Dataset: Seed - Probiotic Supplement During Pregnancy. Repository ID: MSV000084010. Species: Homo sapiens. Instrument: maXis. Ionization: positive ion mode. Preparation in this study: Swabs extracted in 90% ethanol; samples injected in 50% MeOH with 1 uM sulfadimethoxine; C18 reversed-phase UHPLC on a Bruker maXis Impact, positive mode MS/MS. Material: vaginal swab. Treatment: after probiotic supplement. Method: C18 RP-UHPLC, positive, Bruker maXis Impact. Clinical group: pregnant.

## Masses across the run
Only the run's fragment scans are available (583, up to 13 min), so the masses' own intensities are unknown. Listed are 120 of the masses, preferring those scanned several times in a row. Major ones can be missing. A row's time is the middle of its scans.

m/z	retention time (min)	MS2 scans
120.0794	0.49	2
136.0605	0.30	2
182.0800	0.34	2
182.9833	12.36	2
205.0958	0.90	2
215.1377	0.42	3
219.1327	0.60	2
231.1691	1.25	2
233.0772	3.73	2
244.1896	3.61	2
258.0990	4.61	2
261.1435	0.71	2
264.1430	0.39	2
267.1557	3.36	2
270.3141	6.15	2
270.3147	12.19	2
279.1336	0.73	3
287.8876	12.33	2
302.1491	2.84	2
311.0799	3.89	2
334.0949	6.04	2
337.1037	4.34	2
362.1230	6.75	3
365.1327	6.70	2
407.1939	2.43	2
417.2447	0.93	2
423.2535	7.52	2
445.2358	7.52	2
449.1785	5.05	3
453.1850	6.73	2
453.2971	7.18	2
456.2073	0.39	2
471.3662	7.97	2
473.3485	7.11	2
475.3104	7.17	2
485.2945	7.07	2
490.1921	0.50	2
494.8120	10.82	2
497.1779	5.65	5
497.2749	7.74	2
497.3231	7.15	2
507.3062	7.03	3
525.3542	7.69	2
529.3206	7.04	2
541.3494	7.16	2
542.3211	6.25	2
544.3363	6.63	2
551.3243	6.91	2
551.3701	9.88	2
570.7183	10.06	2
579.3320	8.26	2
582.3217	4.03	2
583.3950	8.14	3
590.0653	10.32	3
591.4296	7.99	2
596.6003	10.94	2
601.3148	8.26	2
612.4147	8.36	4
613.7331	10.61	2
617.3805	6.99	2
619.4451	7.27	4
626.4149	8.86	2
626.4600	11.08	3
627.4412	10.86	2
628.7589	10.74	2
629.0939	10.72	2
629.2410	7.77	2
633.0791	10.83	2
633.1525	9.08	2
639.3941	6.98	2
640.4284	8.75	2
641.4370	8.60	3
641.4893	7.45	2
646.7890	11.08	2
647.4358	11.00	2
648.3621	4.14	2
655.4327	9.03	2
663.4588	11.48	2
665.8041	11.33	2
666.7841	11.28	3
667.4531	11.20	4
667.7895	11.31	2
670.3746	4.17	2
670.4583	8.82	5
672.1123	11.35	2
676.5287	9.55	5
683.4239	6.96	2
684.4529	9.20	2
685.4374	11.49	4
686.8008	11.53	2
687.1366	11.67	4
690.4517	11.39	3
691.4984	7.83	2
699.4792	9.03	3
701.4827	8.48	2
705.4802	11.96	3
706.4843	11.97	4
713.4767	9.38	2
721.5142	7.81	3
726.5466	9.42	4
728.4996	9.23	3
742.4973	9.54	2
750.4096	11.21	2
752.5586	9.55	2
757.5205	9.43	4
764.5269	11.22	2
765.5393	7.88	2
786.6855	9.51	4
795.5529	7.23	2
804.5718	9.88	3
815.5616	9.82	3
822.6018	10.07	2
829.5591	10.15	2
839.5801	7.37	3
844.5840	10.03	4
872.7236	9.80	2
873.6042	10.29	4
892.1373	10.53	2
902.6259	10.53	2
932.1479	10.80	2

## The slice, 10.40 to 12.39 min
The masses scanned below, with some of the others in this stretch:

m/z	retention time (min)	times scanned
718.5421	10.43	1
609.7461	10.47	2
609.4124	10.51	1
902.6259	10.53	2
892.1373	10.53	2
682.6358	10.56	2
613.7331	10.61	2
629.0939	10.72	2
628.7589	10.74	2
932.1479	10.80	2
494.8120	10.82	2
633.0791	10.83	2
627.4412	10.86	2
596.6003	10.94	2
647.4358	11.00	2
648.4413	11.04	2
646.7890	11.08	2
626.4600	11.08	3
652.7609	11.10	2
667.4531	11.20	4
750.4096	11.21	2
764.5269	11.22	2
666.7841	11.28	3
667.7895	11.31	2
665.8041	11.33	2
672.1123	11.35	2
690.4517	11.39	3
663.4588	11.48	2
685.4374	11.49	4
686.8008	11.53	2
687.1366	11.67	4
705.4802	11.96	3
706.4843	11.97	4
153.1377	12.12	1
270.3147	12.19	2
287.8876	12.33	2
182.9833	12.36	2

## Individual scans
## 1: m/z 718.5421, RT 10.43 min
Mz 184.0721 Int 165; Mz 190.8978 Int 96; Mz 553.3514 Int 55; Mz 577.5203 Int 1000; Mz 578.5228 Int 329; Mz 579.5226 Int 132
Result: The ion is C39H77NO8P+. Estimated probability 1.00. Likely class: Glycerophospholipids.

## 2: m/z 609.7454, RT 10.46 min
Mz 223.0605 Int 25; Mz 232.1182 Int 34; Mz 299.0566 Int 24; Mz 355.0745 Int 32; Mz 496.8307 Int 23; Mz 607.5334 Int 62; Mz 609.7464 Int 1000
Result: Reads as siloxane background ion. This scan alone may not settle the call. Estimated probability 0.93.

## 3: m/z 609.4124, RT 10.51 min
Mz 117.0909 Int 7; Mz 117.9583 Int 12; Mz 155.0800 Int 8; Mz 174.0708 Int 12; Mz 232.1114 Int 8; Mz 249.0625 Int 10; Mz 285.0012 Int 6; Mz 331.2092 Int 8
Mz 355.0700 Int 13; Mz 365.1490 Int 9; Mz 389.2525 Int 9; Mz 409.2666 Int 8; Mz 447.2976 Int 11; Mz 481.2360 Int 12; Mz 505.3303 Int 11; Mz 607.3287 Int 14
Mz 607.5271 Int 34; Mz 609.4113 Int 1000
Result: Reads as siloxane background ion. This scan alone may not settle the call. Estimated probability 0.93.

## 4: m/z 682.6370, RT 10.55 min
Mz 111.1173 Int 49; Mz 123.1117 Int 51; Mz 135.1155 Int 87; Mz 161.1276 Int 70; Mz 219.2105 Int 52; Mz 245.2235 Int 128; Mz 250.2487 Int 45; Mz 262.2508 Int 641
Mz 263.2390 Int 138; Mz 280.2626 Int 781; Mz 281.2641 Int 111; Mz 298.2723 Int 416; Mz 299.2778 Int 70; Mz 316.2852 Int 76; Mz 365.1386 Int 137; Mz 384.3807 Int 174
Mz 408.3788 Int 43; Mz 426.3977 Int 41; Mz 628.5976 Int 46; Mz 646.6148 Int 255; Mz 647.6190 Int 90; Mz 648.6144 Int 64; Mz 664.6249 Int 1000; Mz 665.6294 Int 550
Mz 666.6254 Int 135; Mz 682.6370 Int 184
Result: Likely formula C42H83NO5 ([M+H]+, ion C42H84NO5+). This scan alone may not settle the call. Estimated probability 0.91.
Annotated peaks:
- 664.6249 = C42H82NO4+ (H2O lost)
- 628.5976 = C42H78NO2+ (3 H2O lost)
- 408.3788 = C26H50NO2+
- 384.3807 = C24H50NO2+
- 316.2852 = C18H38NO3+
- 298.2723 = C18H36NO2+
- 280.2626 = C18H34NO+
- 262.2508 = C18H32N+
- 250.2487 = C17H32N+
- 245.2235 = C18H29+
- 219.2105 = C16H27+
- 135.1155 = C10H15+
- 111.1173 = C8H15+

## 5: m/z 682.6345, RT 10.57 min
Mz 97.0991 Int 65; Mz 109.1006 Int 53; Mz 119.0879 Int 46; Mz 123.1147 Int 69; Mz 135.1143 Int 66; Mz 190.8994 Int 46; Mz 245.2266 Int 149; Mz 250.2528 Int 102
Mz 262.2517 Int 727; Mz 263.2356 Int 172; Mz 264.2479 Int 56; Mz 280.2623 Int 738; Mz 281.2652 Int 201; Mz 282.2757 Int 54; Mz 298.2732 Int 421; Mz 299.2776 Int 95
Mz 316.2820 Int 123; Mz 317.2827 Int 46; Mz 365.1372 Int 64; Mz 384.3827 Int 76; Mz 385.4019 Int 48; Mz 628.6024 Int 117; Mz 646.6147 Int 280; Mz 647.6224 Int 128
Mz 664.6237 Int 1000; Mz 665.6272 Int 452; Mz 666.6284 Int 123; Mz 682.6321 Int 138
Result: Likely formula C42H83NO5 ([M+H]+, ion C42H84NO5+). Estimated probability 0.98. Likely class: Sphingolipids.
Annotated peaks:
- 682.6321 = C42H84NO5+ (precursor)
- 664.6237 = C42H82NO4+ (H2O lost)
- 646.6147 = C42H80NO3+ (2 H2O lost)
- 628.6024 = C42H78NO2+ (3 H2O lost)
- 385.4019 = C25H53O2+
- 384.3827 = C24H50NO2+
- 316.2820 = C18H38NO3+
- 298.2732 = C18H36NO2+
- 282.2757 = C18H36NO+
- 280.2623 = C18H34NO+
- 263.2356 = C18H31O+
- 262.2517 = C18H32N+
- 250.2528 = C17H32N+
- 245.2266 = C18H29+
- 135.1143 = C10H15+
- 123.1147 = C9H15+
- 109.1006 = C8H13+
- 97.0991 = C7H13+

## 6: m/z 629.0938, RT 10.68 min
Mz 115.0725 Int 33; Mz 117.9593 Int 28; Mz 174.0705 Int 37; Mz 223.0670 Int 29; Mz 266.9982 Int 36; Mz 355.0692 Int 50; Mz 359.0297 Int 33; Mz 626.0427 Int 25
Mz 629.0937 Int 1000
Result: Reads as siloxane background ion. This scan alone may not settle the call. Estimated probability 0.92.

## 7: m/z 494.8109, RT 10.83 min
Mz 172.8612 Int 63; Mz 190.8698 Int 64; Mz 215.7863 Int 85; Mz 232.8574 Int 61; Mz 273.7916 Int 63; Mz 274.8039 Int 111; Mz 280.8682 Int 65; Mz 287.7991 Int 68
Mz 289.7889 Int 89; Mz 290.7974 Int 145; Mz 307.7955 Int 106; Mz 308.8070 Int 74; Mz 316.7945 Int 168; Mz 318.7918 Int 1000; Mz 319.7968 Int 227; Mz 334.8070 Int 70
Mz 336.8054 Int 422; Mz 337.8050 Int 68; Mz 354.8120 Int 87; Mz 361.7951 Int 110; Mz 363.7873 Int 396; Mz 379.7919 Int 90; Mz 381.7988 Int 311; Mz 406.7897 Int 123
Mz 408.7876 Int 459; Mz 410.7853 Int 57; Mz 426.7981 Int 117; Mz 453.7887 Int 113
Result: Reads as inorganic or metal-containing ion. Estimated probability 0.80.

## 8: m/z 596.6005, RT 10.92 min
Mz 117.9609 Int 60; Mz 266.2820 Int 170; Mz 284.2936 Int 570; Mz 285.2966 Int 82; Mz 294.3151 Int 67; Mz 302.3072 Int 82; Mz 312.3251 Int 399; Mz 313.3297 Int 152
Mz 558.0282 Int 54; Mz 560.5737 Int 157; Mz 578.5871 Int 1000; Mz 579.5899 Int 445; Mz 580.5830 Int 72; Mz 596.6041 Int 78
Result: C38H77NO3, [M+H]+: Cer 38:0;O2 or an isomer (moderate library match). Compound class: ceramide.
Annotated peaks:
- 578.5871 = C38H76NO2+ (H2O lost)
- 560.5737 = C38H74NO+ (2 H2O lost)
- 312.3251 = C20H42NO+
- 294.3151 = C20H40N+
- 284.2936 = C18H38NO+
- 266.2820 = C18H36N+

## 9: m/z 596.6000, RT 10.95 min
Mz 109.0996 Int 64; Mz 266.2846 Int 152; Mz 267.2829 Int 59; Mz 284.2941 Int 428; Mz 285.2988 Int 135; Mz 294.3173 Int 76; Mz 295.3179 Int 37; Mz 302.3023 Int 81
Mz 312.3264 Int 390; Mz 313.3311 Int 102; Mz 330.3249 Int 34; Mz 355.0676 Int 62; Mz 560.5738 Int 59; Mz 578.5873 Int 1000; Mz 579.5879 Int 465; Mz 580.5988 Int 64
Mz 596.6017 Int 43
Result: C38H77NO3, [M+H]+: Cer 38:0;O2 or an isomer (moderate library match). (ceramide).
Annotated peaks:
- 578.5873 = C38H76NO2+ (H2O lost)
- 560.5738 = C38H74NO+ (2 H2O lost)
- 312.3264 = C20H42NO+
- 302.3023 = C18H40NO2+
- 284.2941 = C18H38NO+
- 266.2846 = C18H36N+
- 109.0996 = C8H13+

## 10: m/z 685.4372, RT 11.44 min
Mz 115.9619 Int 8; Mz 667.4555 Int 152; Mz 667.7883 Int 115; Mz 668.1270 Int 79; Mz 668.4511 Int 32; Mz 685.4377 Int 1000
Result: Ion formula probably C42H63NaO4P+. This ion alone may not settle the call.

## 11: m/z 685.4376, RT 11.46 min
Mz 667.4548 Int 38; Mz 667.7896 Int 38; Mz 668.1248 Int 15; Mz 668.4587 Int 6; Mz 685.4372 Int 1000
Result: Ion formula probably C42H63NaO4P+. This ion alone may not settle the call.

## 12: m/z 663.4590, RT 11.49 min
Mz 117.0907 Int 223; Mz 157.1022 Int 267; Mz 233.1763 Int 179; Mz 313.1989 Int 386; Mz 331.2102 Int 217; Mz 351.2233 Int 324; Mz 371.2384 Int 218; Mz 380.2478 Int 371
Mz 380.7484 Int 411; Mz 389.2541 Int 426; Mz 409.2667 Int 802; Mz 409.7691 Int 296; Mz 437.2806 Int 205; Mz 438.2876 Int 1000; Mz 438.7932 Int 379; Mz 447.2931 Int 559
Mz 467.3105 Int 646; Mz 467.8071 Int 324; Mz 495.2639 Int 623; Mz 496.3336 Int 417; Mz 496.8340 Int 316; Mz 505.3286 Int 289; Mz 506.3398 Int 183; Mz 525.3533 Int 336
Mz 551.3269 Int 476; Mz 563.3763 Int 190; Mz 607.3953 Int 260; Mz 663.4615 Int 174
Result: Ion formula probably C42H64O4P+. This scan alone may not settle the call.

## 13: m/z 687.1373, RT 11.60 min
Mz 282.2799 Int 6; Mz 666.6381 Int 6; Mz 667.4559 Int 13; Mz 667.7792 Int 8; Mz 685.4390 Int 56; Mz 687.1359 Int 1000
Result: Reads as inorganic or metal-containing ion. This scan alone may not settle the call. Estimated probability 0.70.

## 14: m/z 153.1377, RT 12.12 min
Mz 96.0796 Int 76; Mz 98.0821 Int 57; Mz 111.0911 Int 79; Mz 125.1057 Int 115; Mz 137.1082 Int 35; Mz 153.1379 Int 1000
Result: The ion is C9H17N2+. Estimated probability 1.00. Likely class: Azepanes.
Annotated peaks:
- 153.1379 = C9H17N2+ (precursor)
- 125.1057 = C7H13N2+ (C2H4 lost)
- 111.0911 = C6H11N2+ (C3H6 lost)
- 96.0796 = C6H10N+ (C3H7N lost)

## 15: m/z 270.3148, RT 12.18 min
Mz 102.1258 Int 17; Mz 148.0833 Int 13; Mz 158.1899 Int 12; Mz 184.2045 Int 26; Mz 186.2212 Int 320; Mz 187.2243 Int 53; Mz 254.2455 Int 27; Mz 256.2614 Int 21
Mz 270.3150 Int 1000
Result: The ion is C18H40N+. Estimated probability 1.00. Likely class: Organonitrogen compounds.
Annotated peaks:
- 270.3150 = C18H40N+ (precursor)
- 186.2212 = C12H28N+ (C6H12 lost)
- 184.2045 = C12H26N+ (C6H14 lost)
- 102.1258 = C6H16N+

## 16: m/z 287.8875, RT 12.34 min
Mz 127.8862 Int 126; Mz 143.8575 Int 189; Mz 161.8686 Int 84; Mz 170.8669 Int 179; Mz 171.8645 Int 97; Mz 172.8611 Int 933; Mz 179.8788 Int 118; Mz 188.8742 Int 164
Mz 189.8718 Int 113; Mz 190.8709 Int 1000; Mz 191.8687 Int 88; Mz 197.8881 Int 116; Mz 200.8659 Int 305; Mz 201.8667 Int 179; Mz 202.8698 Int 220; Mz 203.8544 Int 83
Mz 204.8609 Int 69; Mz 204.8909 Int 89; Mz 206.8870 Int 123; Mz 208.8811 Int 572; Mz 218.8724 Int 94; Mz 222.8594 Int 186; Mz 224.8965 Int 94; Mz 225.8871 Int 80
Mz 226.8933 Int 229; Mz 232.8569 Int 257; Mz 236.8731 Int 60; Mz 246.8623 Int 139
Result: Reads as inorganic or metal-containing ion. Estimated probability 0.80.

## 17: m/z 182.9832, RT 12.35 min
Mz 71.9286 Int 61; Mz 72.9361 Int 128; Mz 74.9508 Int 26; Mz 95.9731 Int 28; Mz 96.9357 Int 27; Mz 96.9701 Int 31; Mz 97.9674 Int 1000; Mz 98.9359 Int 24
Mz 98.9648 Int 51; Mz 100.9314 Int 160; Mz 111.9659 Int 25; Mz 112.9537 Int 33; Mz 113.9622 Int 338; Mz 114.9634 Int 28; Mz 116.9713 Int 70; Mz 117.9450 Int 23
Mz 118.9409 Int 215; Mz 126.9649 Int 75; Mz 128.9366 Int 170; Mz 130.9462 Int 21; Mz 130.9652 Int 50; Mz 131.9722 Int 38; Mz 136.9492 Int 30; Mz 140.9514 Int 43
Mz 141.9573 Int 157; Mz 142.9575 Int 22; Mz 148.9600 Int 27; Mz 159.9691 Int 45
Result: Reads as inorganic or metal-containing ion. Estimated probability 0.80.

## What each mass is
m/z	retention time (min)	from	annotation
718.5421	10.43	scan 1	C39H77NO8P+
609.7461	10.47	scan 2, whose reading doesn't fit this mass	unlabelled
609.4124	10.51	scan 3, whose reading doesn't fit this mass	unlabelled
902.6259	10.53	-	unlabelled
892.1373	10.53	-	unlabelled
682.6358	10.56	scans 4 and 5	probably C42H83NO5 [M+H]+
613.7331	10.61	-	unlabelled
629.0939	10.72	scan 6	probably a siloxane background ion
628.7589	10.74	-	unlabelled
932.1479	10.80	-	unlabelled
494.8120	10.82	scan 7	probably an inorganic or metal-containing ion
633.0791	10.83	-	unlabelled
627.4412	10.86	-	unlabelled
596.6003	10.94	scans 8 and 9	tentatively Cer 38:0;O2 or an isomer, C38H77NO3 [M+H]+
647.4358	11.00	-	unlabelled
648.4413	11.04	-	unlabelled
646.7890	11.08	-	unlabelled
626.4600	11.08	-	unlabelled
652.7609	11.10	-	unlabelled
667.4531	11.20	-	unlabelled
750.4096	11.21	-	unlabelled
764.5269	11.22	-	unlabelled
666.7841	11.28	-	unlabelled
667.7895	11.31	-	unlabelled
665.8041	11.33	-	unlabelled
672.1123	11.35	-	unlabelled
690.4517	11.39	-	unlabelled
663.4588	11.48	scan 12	tentatively C42H64O4P+
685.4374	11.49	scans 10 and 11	tentatively C42H63NaO4P+
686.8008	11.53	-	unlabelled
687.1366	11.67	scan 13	probably an inorganic or metal-containing ion
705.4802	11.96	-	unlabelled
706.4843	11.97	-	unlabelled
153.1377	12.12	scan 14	C9H17N2+
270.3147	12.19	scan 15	C18H40N+
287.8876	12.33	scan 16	probably an inorganic or metal-containing ion
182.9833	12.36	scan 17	probably an inorganic or metal-containing ion